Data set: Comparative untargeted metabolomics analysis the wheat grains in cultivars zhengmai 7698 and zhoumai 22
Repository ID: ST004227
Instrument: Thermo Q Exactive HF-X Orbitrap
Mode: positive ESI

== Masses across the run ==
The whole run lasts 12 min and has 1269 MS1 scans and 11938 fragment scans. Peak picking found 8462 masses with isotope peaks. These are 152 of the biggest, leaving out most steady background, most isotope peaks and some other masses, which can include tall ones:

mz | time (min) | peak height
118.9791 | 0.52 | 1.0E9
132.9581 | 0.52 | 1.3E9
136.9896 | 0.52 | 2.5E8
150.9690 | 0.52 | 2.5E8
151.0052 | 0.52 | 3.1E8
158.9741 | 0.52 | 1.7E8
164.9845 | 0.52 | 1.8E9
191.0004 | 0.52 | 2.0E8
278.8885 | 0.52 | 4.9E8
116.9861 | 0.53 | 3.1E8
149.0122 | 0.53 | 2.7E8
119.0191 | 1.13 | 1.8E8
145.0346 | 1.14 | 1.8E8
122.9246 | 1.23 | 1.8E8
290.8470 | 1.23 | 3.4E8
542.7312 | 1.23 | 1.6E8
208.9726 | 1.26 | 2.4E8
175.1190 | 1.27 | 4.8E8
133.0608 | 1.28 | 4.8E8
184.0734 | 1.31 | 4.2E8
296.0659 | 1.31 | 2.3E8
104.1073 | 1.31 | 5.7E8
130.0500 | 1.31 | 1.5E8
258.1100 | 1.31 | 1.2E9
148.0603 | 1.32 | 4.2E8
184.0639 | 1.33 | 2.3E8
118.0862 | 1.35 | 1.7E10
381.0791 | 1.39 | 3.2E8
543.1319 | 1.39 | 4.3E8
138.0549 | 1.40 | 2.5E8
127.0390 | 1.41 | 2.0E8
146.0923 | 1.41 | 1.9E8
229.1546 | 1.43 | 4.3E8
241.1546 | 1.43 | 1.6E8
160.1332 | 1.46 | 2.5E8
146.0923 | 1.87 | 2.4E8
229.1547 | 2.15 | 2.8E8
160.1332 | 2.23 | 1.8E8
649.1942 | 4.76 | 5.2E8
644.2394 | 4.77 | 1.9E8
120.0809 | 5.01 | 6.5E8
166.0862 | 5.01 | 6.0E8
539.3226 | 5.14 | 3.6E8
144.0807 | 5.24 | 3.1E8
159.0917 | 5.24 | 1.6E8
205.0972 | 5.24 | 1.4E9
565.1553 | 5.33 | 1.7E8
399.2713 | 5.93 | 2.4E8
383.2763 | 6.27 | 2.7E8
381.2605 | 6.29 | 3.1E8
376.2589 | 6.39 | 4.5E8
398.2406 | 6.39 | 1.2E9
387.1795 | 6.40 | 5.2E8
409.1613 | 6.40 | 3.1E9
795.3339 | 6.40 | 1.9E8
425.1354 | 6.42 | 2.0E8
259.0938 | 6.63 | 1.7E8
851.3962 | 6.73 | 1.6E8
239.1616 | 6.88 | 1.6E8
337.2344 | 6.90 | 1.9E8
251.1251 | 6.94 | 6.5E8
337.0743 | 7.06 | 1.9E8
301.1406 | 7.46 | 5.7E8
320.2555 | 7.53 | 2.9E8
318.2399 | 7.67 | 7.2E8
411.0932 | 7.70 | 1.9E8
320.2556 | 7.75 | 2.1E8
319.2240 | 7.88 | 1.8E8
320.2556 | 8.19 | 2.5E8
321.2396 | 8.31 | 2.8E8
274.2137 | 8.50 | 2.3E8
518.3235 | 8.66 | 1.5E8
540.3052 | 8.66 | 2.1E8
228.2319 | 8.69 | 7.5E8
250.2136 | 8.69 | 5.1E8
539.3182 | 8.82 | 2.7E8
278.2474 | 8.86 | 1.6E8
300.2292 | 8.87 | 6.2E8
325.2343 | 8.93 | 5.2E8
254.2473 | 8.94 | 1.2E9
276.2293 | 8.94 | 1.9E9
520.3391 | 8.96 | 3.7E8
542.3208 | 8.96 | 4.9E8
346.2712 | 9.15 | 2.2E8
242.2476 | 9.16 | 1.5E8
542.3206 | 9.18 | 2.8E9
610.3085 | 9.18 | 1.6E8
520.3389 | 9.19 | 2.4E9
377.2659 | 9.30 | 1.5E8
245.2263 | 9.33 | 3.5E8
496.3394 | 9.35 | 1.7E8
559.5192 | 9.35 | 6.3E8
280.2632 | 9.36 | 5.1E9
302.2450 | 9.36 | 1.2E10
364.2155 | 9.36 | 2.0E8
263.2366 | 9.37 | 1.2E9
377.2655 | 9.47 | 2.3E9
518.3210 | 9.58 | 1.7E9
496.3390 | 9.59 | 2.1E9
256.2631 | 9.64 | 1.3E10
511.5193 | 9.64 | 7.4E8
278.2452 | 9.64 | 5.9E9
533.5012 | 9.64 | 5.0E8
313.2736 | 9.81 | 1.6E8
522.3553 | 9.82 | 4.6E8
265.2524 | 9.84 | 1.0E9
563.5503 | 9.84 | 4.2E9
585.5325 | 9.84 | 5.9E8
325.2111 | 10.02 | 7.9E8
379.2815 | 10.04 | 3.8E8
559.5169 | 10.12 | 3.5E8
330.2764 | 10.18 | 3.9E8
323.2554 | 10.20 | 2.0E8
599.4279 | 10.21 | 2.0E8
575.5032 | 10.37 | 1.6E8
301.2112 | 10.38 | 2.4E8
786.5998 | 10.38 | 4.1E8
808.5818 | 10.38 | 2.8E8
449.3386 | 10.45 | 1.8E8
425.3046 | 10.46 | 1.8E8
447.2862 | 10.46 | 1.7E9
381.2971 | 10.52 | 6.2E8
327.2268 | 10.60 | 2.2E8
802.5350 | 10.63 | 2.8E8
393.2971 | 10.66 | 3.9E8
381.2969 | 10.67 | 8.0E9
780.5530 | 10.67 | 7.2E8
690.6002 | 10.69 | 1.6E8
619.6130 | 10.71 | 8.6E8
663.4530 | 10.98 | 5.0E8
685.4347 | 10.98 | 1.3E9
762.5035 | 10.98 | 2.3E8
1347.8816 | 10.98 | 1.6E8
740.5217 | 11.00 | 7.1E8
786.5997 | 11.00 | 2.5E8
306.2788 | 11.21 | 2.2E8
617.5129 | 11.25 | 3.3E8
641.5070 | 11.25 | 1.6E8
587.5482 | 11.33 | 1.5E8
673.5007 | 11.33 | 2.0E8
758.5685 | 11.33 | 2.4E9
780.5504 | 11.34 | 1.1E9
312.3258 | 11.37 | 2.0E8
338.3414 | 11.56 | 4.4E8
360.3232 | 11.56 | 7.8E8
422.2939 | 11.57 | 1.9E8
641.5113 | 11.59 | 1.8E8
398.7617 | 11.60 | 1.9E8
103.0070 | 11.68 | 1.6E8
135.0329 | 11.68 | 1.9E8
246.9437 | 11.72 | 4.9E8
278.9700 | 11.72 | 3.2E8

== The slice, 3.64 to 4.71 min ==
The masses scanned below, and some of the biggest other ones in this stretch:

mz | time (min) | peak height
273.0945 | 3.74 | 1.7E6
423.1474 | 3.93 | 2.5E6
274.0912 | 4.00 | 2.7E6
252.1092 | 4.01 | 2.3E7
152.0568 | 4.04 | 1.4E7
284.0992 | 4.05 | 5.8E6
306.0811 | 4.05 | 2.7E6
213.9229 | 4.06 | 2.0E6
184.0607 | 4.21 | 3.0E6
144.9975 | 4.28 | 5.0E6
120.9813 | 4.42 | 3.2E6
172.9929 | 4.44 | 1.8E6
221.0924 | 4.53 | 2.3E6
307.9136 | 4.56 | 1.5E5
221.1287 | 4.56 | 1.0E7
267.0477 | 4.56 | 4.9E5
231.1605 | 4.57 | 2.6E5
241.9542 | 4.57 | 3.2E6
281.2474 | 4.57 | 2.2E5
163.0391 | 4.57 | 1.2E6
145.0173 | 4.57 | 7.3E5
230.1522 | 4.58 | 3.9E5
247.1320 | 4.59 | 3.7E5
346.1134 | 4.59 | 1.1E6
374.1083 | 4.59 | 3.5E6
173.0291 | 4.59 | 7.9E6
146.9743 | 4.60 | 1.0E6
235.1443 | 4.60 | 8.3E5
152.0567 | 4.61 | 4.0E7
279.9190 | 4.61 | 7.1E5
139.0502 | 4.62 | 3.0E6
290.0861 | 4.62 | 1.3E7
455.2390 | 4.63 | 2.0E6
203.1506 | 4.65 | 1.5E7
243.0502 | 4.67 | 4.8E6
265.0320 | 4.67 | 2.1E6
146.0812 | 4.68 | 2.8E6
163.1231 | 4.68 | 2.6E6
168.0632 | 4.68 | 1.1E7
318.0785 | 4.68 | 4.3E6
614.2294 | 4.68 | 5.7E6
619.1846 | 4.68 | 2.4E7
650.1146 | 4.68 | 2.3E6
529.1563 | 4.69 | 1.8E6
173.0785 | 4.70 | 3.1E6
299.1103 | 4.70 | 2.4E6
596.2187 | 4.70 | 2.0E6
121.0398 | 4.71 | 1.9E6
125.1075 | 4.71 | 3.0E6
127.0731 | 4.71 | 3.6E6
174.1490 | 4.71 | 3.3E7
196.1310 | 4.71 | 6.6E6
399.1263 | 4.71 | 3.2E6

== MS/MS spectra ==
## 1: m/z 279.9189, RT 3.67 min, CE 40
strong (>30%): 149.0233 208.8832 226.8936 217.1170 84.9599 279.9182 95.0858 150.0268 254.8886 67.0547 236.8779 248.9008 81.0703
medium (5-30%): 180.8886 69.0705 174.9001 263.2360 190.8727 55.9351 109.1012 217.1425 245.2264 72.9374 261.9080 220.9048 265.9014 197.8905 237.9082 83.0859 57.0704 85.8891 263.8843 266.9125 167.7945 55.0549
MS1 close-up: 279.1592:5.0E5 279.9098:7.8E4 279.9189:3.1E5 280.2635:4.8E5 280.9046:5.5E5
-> Low-mass fragments fit 69.0705 C5H9+, 67.0547 C5H7+, 57.0704 C4H9+, 55.0549 C4H7+. The spectrum may be mixed.

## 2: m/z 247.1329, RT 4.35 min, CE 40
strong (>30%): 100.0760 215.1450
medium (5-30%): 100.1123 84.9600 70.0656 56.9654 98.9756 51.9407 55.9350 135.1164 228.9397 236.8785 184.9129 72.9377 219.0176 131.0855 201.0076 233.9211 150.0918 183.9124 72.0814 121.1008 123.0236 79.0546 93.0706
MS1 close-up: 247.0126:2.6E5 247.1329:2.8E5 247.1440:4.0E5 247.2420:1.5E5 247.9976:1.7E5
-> Low-mass fragments fit 135.1164 C10H15+, 131.0855 C10H11+, 121.1008 C9H13+, 100.1123 C6H14N+, 100.0760 C5H10NO+, 93.0706 C7H9+, 79.0546 C6H7+, 72.0814 C4H10N+, 70.0656 C4H8N+. The spectrum may be mixed.

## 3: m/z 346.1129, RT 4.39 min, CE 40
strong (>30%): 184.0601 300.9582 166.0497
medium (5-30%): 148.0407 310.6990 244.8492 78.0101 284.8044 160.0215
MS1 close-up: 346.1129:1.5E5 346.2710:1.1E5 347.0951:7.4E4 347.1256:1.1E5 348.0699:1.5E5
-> Tentative composition C14H20NO9+. Confidence 0.68.
Peaks: m/z 184.0601 C8H10NO4+; m/z 166.0497 C8H8NO3+

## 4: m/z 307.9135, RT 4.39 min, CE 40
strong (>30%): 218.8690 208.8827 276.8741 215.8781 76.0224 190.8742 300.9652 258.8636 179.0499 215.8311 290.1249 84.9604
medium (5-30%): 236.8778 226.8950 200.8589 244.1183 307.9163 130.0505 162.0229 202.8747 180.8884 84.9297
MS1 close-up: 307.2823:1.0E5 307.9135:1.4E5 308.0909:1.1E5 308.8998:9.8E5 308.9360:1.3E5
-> Likely inorganic or metal-containing ion. Confidence 0.65. The spectrum may be mixed.

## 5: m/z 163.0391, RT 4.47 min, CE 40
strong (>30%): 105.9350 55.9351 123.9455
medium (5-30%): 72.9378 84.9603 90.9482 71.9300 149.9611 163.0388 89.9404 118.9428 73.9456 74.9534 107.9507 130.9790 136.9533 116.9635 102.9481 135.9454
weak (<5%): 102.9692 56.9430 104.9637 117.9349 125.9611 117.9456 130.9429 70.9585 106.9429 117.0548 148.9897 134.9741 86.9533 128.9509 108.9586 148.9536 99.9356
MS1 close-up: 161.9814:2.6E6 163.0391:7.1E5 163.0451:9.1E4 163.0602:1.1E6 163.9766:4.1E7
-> Likely inorganic or metal-containing ion. Confidence 0.80. The spectrum may be mixed.

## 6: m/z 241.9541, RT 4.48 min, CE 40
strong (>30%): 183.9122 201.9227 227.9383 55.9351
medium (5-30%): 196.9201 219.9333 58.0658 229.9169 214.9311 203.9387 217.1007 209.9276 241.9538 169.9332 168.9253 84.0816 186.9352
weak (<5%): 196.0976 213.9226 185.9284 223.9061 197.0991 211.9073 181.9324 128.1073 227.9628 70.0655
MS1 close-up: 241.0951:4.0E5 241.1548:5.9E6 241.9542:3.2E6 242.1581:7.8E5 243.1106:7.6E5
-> Likely inorganic or metal-containing ion. Confidence 0.80.

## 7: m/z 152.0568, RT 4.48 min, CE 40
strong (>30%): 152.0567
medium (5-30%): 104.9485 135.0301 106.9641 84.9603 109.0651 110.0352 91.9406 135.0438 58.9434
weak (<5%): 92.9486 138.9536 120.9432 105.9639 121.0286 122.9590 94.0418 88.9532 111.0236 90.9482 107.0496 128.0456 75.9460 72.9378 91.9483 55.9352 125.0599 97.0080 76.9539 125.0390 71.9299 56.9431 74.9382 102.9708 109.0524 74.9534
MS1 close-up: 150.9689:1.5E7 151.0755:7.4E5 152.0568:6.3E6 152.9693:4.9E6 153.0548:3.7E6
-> Ion formula C5H6N5O+; adduct and structure open.

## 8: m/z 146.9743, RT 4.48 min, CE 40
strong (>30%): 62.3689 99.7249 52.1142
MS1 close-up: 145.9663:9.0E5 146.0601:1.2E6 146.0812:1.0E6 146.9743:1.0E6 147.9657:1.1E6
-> Likely inorganic or metal-containing ion. This scan alone may not settle the call. Confidence 0.78. The spectrum may be mixed.

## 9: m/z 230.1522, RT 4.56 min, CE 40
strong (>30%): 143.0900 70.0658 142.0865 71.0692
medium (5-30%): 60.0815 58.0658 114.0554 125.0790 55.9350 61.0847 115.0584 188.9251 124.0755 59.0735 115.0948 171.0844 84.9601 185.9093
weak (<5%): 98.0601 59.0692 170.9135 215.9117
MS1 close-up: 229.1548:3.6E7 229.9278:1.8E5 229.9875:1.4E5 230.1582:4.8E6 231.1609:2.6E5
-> Low-mass fragments fit 114.0554 C5H8NO2+, 70.0658 C4H8N+, 60.0815 C3H10N+, 58.0658 C3H8N+. Commonly read as 70.0658 (proline immonium), though other structures fit. The spectrum may be mixed.

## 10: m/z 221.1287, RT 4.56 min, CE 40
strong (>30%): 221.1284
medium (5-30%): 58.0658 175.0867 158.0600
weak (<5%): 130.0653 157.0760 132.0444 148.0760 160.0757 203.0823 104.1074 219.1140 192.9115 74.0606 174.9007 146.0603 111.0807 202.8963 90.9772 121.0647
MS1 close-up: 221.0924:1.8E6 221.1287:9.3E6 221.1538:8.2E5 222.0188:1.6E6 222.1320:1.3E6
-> Likely formula C12H16N2O2 ([M+H]+, ion C12H17N2O2+). Confidence 0.77.
Peaks: m/z 221.1284 C12H17N2O2+ (precursor); m/z 175.0867 C10H11N2O+ (loss of C2H6O); m/z 160.0757 C10H10NO+ (loss of C2H7NO); m/z 158.0600 C10H8NO+; m/z 157.0760 C10H9N2+; m/z 148.0760 C9H10NO+ (loss of C3H7NO); m/z 132.0444 C8H6NO+ (loss of C4H11NO); m/z 130.0653 C9H8N+ (loss of C3H9NO2); m/z 58.0658 C3H8N+
Structure candidates for C12H16N2O2 [M+H]+, most likely first: O=c1cccc2n1CC1CC2CN(CO)C1, p=46%; C[N+]1([O-])CC2CC(C1)c1cccc(=O)n1C2, p=3%; something else, p=51%

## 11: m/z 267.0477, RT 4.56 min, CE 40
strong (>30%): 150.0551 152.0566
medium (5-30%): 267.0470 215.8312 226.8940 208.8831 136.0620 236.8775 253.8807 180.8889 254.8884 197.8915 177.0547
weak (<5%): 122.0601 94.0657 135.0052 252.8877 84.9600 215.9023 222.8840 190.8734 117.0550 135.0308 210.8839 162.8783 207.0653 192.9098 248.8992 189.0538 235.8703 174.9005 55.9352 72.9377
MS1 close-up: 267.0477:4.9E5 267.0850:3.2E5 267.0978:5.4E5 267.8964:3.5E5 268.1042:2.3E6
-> Ion formula C10H12NaO7+; adduct and structure open. Another ion of the same compound would help confirm this. Much of the strong signal is not assigned to this ion. The spectrum may be mixed.

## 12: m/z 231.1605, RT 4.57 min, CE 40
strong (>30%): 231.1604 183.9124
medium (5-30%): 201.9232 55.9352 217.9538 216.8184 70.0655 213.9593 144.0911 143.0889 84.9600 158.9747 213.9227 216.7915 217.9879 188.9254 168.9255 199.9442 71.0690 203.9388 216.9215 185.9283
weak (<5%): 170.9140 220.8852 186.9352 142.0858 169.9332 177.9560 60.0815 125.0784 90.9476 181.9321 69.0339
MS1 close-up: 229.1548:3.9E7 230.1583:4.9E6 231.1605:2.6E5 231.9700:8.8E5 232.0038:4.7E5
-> Low-mass fragments fit 70.0655 C4H8N+, 69.0339 C4H5O+, 60.0815 C3H10N+. Commonly read as 70.0655 (proline immonium), though other structures fit. The spectrum may be mixed.

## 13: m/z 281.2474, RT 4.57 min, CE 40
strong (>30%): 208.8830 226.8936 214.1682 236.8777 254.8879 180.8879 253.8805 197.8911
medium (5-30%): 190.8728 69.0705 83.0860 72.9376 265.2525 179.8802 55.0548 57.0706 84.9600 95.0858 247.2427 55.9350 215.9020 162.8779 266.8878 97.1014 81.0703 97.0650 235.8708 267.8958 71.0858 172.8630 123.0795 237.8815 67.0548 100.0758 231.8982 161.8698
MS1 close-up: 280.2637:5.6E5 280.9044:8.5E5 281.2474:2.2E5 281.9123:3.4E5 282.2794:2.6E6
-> Low-mass fragments fit 97.1014 C7H13+, 95.0858 C7H11+, 83.0860 C6H11+, 81.0703 C6H9+, 71.0858 C5H11+, 69.0705 C5H9+, 67.0548 C5H7+, 57.0706 C4H9+, 55.0548 C4H7+. The spectrum may be mixed.

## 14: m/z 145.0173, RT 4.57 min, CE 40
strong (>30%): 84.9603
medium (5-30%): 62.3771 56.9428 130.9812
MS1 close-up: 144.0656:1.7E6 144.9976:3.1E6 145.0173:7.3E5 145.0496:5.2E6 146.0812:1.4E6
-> Likely inorganic or metal-containing ion. Confidence 0.80. The spectrum may be mixed.

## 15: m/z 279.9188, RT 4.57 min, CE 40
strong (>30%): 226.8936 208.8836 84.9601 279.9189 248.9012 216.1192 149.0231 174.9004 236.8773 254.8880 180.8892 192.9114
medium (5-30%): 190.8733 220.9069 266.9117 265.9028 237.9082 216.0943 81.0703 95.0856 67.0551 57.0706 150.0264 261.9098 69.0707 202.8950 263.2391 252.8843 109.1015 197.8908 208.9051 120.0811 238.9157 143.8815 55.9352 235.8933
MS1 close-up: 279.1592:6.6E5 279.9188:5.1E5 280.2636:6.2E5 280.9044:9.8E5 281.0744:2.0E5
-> Low-mass fragments fit 69.0707 C5H9+, 67.0551 C5H7+, 57.0706 C4H9+. The spectrum may be mixed.

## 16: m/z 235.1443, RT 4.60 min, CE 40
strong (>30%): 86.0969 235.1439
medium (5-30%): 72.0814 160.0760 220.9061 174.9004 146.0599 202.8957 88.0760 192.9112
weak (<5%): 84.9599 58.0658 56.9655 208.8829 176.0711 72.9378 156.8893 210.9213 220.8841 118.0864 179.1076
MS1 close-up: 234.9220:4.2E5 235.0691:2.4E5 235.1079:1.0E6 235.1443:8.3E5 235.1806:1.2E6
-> Tentative composition C13H19N2O2+. Another ion of the same compound would help confirm this. Confidence 0.89. The spectrum may be mixed.
Peaks: m/z 235.1439 C13H19N2O2+ (precursor); m/z 160.0760 C10H10NO+ (loss of C3H9NO); m/z 146.0599 C9H8NO+ (loss of C4H11NO); m/z 88.0760 C4H10NO+; m/z 86.0969 C5H12N+; m/z 72.0814 C4H10N+; m/z 58.0658 C3H8N+

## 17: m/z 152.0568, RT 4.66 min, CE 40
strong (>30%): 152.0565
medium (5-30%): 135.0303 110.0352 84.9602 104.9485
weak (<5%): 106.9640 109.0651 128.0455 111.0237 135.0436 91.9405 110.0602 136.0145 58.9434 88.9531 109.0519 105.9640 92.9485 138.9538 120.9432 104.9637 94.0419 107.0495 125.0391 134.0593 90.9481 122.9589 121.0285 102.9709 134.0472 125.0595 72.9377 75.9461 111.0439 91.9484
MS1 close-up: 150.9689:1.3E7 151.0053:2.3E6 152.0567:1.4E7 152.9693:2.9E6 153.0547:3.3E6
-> Ion formula C5H6N5O+; adduct and structure open.

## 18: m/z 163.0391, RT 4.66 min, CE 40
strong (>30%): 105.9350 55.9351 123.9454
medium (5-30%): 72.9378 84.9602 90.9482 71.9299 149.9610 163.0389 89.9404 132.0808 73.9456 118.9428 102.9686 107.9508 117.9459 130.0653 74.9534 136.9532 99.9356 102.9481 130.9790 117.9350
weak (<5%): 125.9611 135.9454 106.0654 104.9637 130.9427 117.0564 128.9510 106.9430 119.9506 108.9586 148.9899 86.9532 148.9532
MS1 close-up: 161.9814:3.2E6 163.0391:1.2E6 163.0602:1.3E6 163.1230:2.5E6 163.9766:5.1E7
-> Likely inorganic or metal-containing ion. Confidence 0.80. The spectrum may be mixed.

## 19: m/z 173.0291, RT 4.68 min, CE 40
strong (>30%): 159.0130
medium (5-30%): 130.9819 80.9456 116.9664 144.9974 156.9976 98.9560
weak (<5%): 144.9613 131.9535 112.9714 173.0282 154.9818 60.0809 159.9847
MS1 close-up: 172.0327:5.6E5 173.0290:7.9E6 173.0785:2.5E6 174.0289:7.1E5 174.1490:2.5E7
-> Likely magnesium adduct ion: MgC4H6N4ONa+. Confidence 0.83.

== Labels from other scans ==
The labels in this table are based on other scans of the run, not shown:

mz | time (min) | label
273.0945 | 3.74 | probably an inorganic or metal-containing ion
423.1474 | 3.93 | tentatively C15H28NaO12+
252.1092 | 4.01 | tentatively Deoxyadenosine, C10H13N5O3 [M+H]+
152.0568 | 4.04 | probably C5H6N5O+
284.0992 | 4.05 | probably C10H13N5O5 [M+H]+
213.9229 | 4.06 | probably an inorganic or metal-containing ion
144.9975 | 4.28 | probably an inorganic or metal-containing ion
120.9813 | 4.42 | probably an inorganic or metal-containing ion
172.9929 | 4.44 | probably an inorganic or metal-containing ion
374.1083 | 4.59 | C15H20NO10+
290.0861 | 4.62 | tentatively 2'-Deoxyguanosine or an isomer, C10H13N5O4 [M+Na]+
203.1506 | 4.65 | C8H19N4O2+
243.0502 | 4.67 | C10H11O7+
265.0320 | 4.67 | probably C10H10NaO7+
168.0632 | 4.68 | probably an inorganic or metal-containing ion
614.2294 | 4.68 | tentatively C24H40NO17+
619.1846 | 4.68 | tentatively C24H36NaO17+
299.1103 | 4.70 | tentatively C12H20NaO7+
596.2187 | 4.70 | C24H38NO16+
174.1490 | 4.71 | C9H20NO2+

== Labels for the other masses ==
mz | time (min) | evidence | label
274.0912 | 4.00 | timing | probably [M+Na]+ of the molecule that gives 252.1092 (tentatively Deoxyadenosine)
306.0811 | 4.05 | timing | probably [M+Na]+ of the molecule that gives 284.0992 (C10H13N5O5)
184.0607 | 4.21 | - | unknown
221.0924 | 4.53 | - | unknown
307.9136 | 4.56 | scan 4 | probably an inorganic or metal-containing ion
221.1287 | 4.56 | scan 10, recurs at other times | probably C12H16N2O2 [M+H]+ (perhaps background, or a peak's tail)
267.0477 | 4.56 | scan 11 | probably C10H12NaO7+ (the spectrum may be mixed)
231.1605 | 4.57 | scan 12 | unknown
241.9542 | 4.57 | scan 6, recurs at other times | probably an inorganic or metal-containing ion (perhaps background, or a peak's tail)
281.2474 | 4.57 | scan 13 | unknown
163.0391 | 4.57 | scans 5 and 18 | probably an inorganic or metal-containing ion
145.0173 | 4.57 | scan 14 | probably an inorganic or metal-containing ion
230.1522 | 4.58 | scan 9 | unknown
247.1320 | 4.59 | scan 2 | unknown
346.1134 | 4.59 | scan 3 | tentatively C14H20NO9+
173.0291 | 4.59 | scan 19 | probably a magnesium adduct ion
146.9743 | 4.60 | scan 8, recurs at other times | probably an inorganic or metal-containing ion (perhaps background, or a peak's tail)
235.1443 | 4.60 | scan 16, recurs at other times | tentatively C13H19N2O2+ (the spectrum may be mixed) (perhaps background, or a peak's tail)
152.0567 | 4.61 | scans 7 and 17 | probably C5H6N5O+
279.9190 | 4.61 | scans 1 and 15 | unknown
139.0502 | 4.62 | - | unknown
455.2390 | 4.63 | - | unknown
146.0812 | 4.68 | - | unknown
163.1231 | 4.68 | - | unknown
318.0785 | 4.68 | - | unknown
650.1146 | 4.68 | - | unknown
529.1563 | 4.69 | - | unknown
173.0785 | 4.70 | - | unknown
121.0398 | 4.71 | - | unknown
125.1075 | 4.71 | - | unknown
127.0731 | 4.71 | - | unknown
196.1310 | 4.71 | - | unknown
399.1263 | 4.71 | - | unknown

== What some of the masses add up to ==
- At 4.01 min, 2 masses probably come from one molecule, tentatively Deoxyadenosine (C10H13N5O3): 252.1092 [M+H]+ and 274.0912 [M+Na]+.
- At 4.05 min, 2 masses probably come from one molecule, C10H13N5O5: 284.0992 [M+H]+ and 306.0811 [M+Na]+.